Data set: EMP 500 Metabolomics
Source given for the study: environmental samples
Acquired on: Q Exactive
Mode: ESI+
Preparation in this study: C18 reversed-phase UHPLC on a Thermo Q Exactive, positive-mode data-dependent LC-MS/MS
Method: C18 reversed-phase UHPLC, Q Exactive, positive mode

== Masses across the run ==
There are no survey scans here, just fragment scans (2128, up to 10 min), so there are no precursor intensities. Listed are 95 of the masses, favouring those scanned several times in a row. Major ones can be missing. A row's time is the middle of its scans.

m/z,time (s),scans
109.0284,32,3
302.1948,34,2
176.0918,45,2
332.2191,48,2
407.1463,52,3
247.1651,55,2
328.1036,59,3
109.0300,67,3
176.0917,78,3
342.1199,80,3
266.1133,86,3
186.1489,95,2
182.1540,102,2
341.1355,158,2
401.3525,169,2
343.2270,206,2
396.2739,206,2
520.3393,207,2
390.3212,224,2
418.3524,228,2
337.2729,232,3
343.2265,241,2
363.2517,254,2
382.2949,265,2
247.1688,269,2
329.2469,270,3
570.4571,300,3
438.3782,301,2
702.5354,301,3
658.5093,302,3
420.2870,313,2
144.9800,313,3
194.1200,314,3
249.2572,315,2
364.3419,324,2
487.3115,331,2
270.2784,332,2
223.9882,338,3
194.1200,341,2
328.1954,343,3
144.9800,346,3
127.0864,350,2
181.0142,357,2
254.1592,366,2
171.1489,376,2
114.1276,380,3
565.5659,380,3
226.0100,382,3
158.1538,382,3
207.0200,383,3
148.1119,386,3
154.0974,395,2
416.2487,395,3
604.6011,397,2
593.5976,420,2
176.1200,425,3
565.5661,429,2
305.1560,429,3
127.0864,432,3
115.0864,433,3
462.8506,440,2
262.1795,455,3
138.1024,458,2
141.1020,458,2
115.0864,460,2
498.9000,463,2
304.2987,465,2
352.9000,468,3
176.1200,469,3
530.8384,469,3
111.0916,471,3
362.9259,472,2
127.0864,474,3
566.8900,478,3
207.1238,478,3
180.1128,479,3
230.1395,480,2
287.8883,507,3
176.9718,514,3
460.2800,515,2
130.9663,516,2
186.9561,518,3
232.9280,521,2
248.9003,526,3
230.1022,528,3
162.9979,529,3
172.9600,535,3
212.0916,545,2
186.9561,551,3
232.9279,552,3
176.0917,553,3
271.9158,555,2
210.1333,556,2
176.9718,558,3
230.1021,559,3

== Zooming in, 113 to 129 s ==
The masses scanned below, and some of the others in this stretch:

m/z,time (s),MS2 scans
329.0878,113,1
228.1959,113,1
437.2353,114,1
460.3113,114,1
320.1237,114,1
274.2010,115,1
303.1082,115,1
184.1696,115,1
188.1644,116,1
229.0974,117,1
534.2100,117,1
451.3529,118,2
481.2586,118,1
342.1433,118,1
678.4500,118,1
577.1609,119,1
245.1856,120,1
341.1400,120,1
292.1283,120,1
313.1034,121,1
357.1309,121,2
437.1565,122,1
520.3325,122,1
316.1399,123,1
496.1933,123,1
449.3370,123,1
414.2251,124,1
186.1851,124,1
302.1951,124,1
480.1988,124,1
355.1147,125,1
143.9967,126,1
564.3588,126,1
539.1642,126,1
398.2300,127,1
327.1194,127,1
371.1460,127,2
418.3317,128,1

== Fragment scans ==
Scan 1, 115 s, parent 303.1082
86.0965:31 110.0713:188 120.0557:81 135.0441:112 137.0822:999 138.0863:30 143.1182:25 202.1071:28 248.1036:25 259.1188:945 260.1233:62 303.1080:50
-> Level 4: C14H14N4O4 | [M+H]+.
Annotated peaks: 110.0713 = C5H8N3+; 120.0557 = C6H6N3+; 135.0441 = C8H7O2+; 137.0822 = C6H9N4+; 259.1188 = C13H15N4O2+ (CO2 lost); 303.1080 = C14H15N4O4+ precursor

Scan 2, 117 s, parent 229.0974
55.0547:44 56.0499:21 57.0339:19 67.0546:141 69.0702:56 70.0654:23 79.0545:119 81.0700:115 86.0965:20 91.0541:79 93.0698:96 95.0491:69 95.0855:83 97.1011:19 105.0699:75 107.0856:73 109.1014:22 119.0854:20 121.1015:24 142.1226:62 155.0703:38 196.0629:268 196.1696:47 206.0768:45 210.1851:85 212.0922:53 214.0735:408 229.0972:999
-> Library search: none. Formula candidates: C13H13N2O2+, score 0.36. Small ions: 121.1015 C9H13+, 109.1014 C8H13+, 107.0856 C8H11+, 105.0699 C8H9+, 95.0855 C7H11+, 95.0491 C6H7O+, 93.0698 C7H9+, 91.0541 C7H7+, 81.0700 C6H9+, 79.0545 C6H7+, 70.0654 C4H8N+, 69.0702 C5H9+, 67.0546 C5H7+, 56.0499 C3H6N+, 55.0547 C4H7+.

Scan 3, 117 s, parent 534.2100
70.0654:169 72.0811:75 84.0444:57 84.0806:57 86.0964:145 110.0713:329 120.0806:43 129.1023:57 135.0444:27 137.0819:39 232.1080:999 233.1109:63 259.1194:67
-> Best ion formula, uncertain: C22H36N3O10S+. Another ion of the same compound would help confirm this.
Annotated peaks: 70.0654 = C4H8N+; 72.0811 = C4H10N+; 84.0444 = C4H6NO+; 84.0806 = C5H10N+; 86.0964 = C5H12N+; 110.0713 = C5H8N3+; 120.0806 = C8H10N+; 129.1023 = C6H13N2O+; 232.1080 = C12H14N3O2+

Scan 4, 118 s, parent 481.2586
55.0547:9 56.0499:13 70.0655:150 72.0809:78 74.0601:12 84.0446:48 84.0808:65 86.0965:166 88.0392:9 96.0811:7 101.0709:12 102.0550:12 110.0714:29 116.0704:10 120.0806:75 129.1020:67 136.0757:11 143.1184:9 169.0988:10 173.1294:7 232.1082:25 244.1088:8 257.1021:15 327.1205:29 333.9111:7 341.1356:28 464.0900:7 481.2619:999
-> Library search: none. Formula candidates: C30H33N4O2+, score 0.10. Small ions: 143.1184 C7H15N2O+, 136.0757 C8H10NO+, 120.0806 C8H10N+, 116.0704 C5H10NO2+, 110.0714 C5H8N3+, 102.0550 C4H8NO2+, 101.0709 C4H9N2O+, 88.0392 C3H6NO2+, 86.0965 C5H12N+, 84.0808 C5H10N+, 84.0446 C4H6NO+, 74.0601 C3H8NO+, 72.0809 C4H10N+, 70.0655 C4H8N+, 56.0499 C3H6N+, 55.0547 C4H7+.

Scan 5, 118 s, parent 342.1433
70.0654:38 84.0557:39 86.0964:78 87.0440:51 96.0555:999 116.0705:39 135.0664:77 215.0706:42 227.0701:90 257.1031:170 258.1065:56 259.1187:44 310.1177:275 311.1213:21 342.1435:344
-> Likely formula C18H19N3O4 ([M+H]+, ion C18H20N3O4+). Class: Carboxylic acids and derivatives. A better scan would help confirm this.
Possible structures for C18H19N3O4 [M+H]+ (probability): O=C(NCCCC(NC(=O)c1cccnc1)C(=O)O)c1ccccc1 (in silico) 0.11; O=C(NCCCC(NC(=O)c1ccccc1)C(=O)O)c1cccnc1 (in silico) 0.09; other 0.80
Annotated peaks: 86.0964 = C5H12N+; 87.0440 = C4H7O2+; 96.0555 = C4H6N3+; 215.0706 = C13H11O3+; 227.0701 = C14H11O3+; 310.1177 = C17H16N3O3+ (CH4O lost); 342.1435 = C18H20N3O4+ precursor

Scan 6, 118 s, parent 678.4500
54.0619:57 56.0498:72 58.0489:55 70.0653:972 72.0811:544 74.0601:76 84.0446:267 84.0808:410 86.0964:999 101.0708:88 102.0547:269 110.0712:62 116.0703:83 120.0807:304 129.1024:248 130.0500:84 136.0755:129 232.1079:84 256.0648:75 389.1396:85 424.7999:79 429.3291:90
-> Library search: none. No confident formula. Small ions: 136.0755 C8H10NO+, 130.0500 C5H8NO3+, 129.1024 C6H13N2O+, 120.0807 C8H10N+, 116.0703 C5H10NO2+, 110.0712 C5H8N3+, 102.0547 C4H8NO2+, 101.0708 C4H9N2O+, 86.0964 C5H12N+, 84.0808 C5H10N+, 84.0446 C4H6NO+, 74.0601 C3H8NO+, 72.0811 C4H10N+, 70.0653 C4H8N+, 56.0498 C3H6N+.

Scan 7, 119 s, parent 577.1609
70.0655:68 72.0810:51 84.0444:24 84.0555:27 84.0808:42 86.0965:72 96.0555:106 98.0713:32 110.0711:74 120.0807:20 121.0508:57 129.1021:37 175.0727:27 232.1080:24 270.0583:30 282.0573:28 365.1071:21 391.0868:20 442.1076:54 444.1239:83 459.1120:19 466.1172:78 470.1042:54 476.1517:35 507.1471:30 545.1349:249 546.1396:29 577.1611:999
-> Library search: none. Formula candidates: C21H29N4O15+, score 0.81. If right, neutral C21H28N4O15, [M+H]+. If C21H29N4O15+: assigned ions: 545.1349 C20H25N4O14+, 507.1471 C19H27N2O14+, 476.1517 C18H26N3O12+, 470.1042 C18H20N3O12+, 459.1120 C19H23O13+, 444.1239 C17H22N3O11+, 442.1076 C17H20N3O11+, 391.0868 C15H19O12+, 365.1071 C14H21O11+, 282.0573 C7H12N3O9+, 232.1080 C12H14N3O2+, 129.1021 C6H13N2O+, 121.0508 C5H5N4+, 120.0807 C8H10N+, 110.0711 C5H8N3+, 98.0713 C4H8N3+, 96.0555 C4H6N3+, 86.0965 C5H12N+, 84.0808 C5H10N+, 84.0555 C3H6N3+, 84.0444 C4H6NO+, 72.0810 C4H10N+, 70.0655 C4H8N+. Neutral losses: CH4O to 545.1349.

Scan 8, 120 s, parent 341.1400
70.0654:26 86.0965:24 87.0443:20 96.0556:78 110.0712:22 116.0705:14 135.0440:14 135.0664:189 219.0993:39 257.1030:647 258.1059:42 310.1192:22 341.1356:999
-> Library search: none. Formula candidates: C18H18FN4O2+, score 0.15. Small ions: 135.0664 C6H7N4+, 96.0556 C4H6N3+.

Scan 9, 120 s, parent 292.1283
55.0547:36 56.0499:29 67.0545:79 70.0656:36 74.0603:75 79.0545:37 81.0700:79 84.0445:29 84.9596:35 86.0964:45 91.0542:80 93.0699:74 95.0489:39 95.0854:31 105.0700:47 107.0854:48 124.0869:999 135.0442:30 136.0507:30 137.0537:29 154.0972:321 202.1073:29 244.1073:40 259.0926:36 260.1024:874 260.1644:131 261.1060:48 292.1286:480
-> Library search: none. Formula candidates: C14H18N3O4+, score 0.60. If right, neutral C14H17N3O4, [M+H]+. If C14H18N3O4+: peaks explained: 260.1024 C13H14N3O3+, 154.0972 C7H12N3O+, 124.0869 C6H10N3+, 107.0854 C8H11+, 105.0700 C8H9+, 93.0699 C7H9+, 91.0542 C7H7+, 86.0964 C5H12N+, 81.0700 C6H9+, 74.0603 C3H8NO+, 67.0545 C5H7+. Neutral losses: CH4O to 260.1024.

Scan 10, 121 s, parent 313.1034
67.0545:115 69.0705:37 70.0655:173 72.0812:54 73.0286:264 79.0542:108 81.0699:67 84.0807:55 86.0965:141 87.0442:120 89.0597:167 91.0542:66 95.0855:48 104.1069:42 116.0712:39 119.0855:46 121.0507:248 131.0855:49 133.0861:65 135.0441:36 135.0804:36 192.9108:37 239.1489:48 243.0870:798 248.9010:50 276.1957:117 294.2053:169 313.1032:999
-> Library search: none. Formula candidates: C14H13N6O3+, score 0.21. Small ions: 133.0861 C6H13O3+, 131.0855 C10H11+, 121.0507 C5H5N4+, 119.0855 C9H11+, 104.1069 C5H14NO+, 95.0855 C7H11+, 91.0542 C7H7+, 89.0597 C4H9O2+, 87.0442 C4H7O2+, 86.0965 C5H12N+, 84.0807 C5H10N+, 81.0699 C6H9+, 79.0542 C6H7+, 73.0286 C3H5O2+, 72.0812 C4H10N+, 70.0655 C4H8N+, 67.0545 C5H7+.

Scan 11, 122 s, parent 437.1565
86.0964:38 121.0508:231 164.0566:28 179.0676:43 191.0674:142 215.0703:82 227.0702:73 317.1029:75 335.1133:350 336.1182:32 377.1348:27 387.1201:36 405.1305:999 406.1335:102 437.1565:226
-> Best ion formula, uncertain: C21H21N6O5+.
Annotated peaks: 121.0508 = C5H5N4+; 179.0676 = C6H7N6O+; 191.0674 = C7H7N6O+; 215.0703 = C13H11O3+; 227.0702 = C14H11O3+; 317.1029 = C18H13N4O2+; 335.1133 = C18H15N4O3+; 405.1305 = C20H17N6O4+ (CH4O lost); 437.1565 = C21H21N6O5+ precursor

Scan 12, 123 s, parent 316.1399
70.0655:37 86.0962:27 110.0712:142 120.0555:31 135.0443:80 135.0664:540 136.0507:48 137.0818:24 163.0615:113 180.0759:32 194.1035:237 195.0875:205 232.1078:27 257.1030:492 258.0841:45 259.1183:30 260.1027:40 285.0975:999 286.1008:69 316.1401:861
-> Ion formula C15H18N5O3+; adduct and structure open.
Annotated peaks: 110.0712 = C5H8N3+; 135.0443 = C8H7O2+; 135.0664 = C6H7N4+; 136.0507 = C6H6N3O+; 163.0615 = C7H7N4O+; 194.1035 = C8H12N5O+; 195.0875 = C8H11N4O2+; 257.1030 = C13H13N4O2+ (C2H5NO lost); 285.0975 = C14H13N4O3+ (CH5N lost); 316.1401 = C15H18N5O3+ precursor

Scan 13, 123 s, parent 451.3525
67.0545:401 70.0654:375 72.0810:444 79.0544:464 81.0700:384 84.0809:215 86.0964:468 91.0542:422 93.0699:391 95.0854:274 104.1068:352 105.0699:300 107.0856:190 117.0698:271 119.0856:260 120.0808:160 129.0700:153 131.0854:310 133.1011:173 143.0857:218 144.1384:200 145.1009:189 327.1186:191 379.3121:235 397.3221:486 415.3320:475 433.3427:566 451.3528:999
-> Formula only (level 4): C26H46N2O4, [M+H]+.
Annotated peaks: 67.0545 = C5H7+; 70.0654 = C4H8N+; 72.0810 = C4H10N+; 79.0544 = C6H7+; 81.0700 = C6H9+; 84.0809 = C5H10N+; 86.0964 = C5H12N+; 91.0542 = C7H7+; 93.0699 = C7H9+; 95.0854 = C7H11+; 104.1068 = C5H14NO+; 105.0699 = C8H9+; 107.0856 = C8H11+; 117.0698 = C9H9+; 119.0856 = C9H11+; 120.0808 = C8H10N+; 129.0700 = C10H9+; 131.0854 = C10H11+; 133.1011 = C10H13+; 143.0857 = C11H11+; 144.1384 = C8H18NO+; 145.1009 = C11H13+; 379.3121 = C26H39N2+; 397.3221 = C26H41N2O+ (3 H2O lost); 415.3320 = C26H43N2O2+ (2 H2O lost); 433.3427 = C26H45N2O3+ (H2O lost); 451.3528 = C26H47N2O4+ precursor

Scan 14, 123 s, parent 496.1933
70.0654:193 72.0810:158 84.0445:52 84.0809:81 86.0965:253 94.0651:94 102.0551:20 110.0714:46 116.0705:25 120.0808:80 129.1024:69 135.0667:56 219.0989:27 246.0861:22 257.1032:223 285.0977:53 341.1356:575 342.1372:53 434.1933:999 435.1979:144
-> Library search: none. No confident formula. Small ions: 129.1024 C6H13N2O+, 120.0808 C8H10N+, 94.0651 C6H8N+, 86.0965 C5H12N+, 84.0809 C5H10N+, 84.0445 C4H6NO+, 72.0810 C4H10N+, 70.0654 C4H8N+.

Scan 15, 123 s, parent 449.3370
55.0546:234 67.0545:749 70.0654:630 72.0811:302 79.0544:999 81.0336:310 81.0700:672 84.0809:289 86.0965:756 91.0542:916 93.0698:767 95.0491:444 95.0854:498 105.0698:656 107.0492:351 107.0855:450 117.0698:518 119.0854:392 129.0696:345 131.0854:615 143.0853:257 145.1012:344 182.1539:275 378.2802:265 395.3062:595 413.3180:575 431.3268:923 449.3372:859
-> Ion formula C26H45N2O4+; adduct and structure open.
Annotated peaks: 55.0546 = C4H7+; 67.0545 = C5H7+; 70.0654 = C4H8N+; 72.0811 = C4H10N+; 79.0544 = C6H7+; 81.0336 = C5H5O+; 81.0700 = C6H9+; 84.0809 = C5H10N+; 86.0965 = C5H12N+; 91.0542 = C7H7+; 93.0698 = C7H9+; 95.0491 = C6H7O+; 95.0854 = C7H11+; 105.0698 = C8H9+; 107.0492 = C7H7O+; 107.0855 = C8H11+; 117.0698 = C9H9+; 119.0854 = C9H11+; 129.0696 = C10H9+; 131.0854 = C10H11+; 143.0853 = C11H11+; 145.1012 = C11H13+; 182.1539 = C11H20NO+; 378.2802 = C26H36NO+; 395.3062 = C26H39N2O+ (3 H2O lost); 413.3180 = C26H41N2O2+ (2 H2O lost); 431.3268 = C26H43N2O3+ (H2O lost); 449.3372 = C26H45N2O4+ precursor

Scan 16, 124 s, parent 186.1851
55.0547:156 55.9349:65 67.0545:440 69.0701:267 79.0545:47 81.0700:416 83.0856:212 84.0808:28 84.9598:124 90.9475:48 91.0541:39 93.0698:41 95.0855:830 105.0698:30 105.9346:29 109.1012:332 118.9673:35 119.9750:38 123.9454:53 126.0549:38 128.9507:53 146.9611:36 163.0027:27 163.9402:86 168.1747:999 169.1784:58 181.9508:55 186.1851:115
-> Likely formula C11H23NO ([M+H]+, ion C11H24NO+).
Annotated peaks: 55.0547 = C4H7+; 67.0545 = C5H7+; 69.0701 = C5H9+; 79.0545 = C6H7+; 81.0700 = C6H9+; 83.0856 = C6H11+; 93.0698 = C7H9+; 95.0855 = C7H11+; 109.1012 = C8H13+; 168.1747 = C11H22N+ (H2O lost); 186.1851 = C11H24NO+ precursor

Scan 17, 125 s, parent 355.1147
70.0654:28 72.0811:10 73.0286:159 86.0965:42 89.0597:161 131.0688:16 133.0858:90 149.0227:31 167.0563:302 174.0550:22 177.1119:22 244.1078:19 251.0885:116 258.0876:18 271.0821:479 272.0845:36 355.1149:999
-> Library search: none. Formula candidates: C16H15N6O4+, score 0.21. Small ions: 167.0563 C6H7N4O2+, 133.0858 C6H13O3+, 89.0597 C4H9O2+, 86.0965 C5H12N+, 73.0286 C3H5O2+, 70.0654 C4H8N+.

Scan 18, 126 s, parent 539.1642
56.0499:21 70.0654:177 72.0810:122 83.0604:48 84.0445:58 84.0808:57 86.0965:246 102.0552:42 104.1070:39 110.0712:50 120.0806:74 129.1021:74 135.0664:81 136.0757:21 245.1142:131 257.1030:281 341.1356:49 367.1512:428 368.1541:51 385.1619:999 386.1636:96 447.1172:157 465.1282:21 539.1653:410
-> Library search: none. No confident formula. Small ions: 135.0664 C6H7N4+, 129.1021 C6H13N2O+, 120.0806 C8H10N+, 86.0965 C5H12N+, 84.0808 C5H10N+, 84.0445 C4H6NO+, 72.0810 C4H10N+, 70.0654 C4H8N+.

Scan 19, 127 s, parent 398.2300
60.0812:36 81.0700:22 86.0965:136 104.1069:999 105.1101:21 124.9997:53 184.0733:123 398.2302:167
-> Likely the lipid LPC 9:0 (C17H36NO7P, [M+H]+).
Annotated peaks: 86.0965 = C5H12N+; 104.1069 = C5H14NO+; 124.9997 = C2H6O4P+; 184.0733 = C5H15NO4P+; 398.2302 = C17H37NO7P+ precursor

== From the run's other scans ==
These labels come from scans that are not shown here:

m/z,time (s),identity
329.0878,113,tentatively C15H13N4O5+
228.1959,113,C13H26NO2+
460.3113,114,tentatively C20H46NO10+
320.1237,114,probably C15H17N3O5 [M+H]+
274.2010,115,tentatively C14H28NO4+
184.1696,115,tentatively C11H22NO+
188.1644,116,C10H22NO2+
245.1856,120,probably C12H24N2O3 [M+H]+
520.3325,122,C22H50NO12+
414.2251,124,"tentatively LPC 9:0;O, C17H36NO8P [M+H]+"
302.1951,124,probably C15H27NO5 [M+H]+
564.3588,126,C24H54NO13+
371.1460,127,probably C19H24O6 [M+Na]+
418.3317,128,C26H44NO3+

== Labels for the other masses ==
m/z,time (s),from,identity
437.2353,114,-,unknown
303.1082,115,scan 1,probably C14H14N4O4 [M+H]+
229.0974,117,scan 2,unknown
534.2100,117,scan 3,tentatively C22H36N3O10S+
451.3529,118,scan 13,probably C26H46N2O4 [M+H]+
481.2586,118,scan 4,unknown
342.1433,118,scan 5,probably C18H19N3O4 [M+H]+
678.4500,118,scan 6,unknown
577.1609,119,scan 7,unknown
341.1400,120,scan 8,unknown
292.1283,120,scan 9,unknown
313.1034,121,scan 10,unknown
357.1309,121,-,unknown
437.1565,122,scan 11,tentatively C21H21N6O5+
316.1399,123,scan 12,C15H18N5O3+
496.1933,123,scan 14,unknown
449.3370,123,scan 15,C26H45N2O4+
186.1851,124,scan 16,probably C11H23NO [M+H]+
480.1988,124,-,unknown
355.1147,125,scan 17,unknown
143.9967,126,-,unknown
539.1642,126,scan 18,unknown
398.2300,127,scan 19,"likely LPC 9:0, C17H36NO7P [M+H]+, often an added standard"
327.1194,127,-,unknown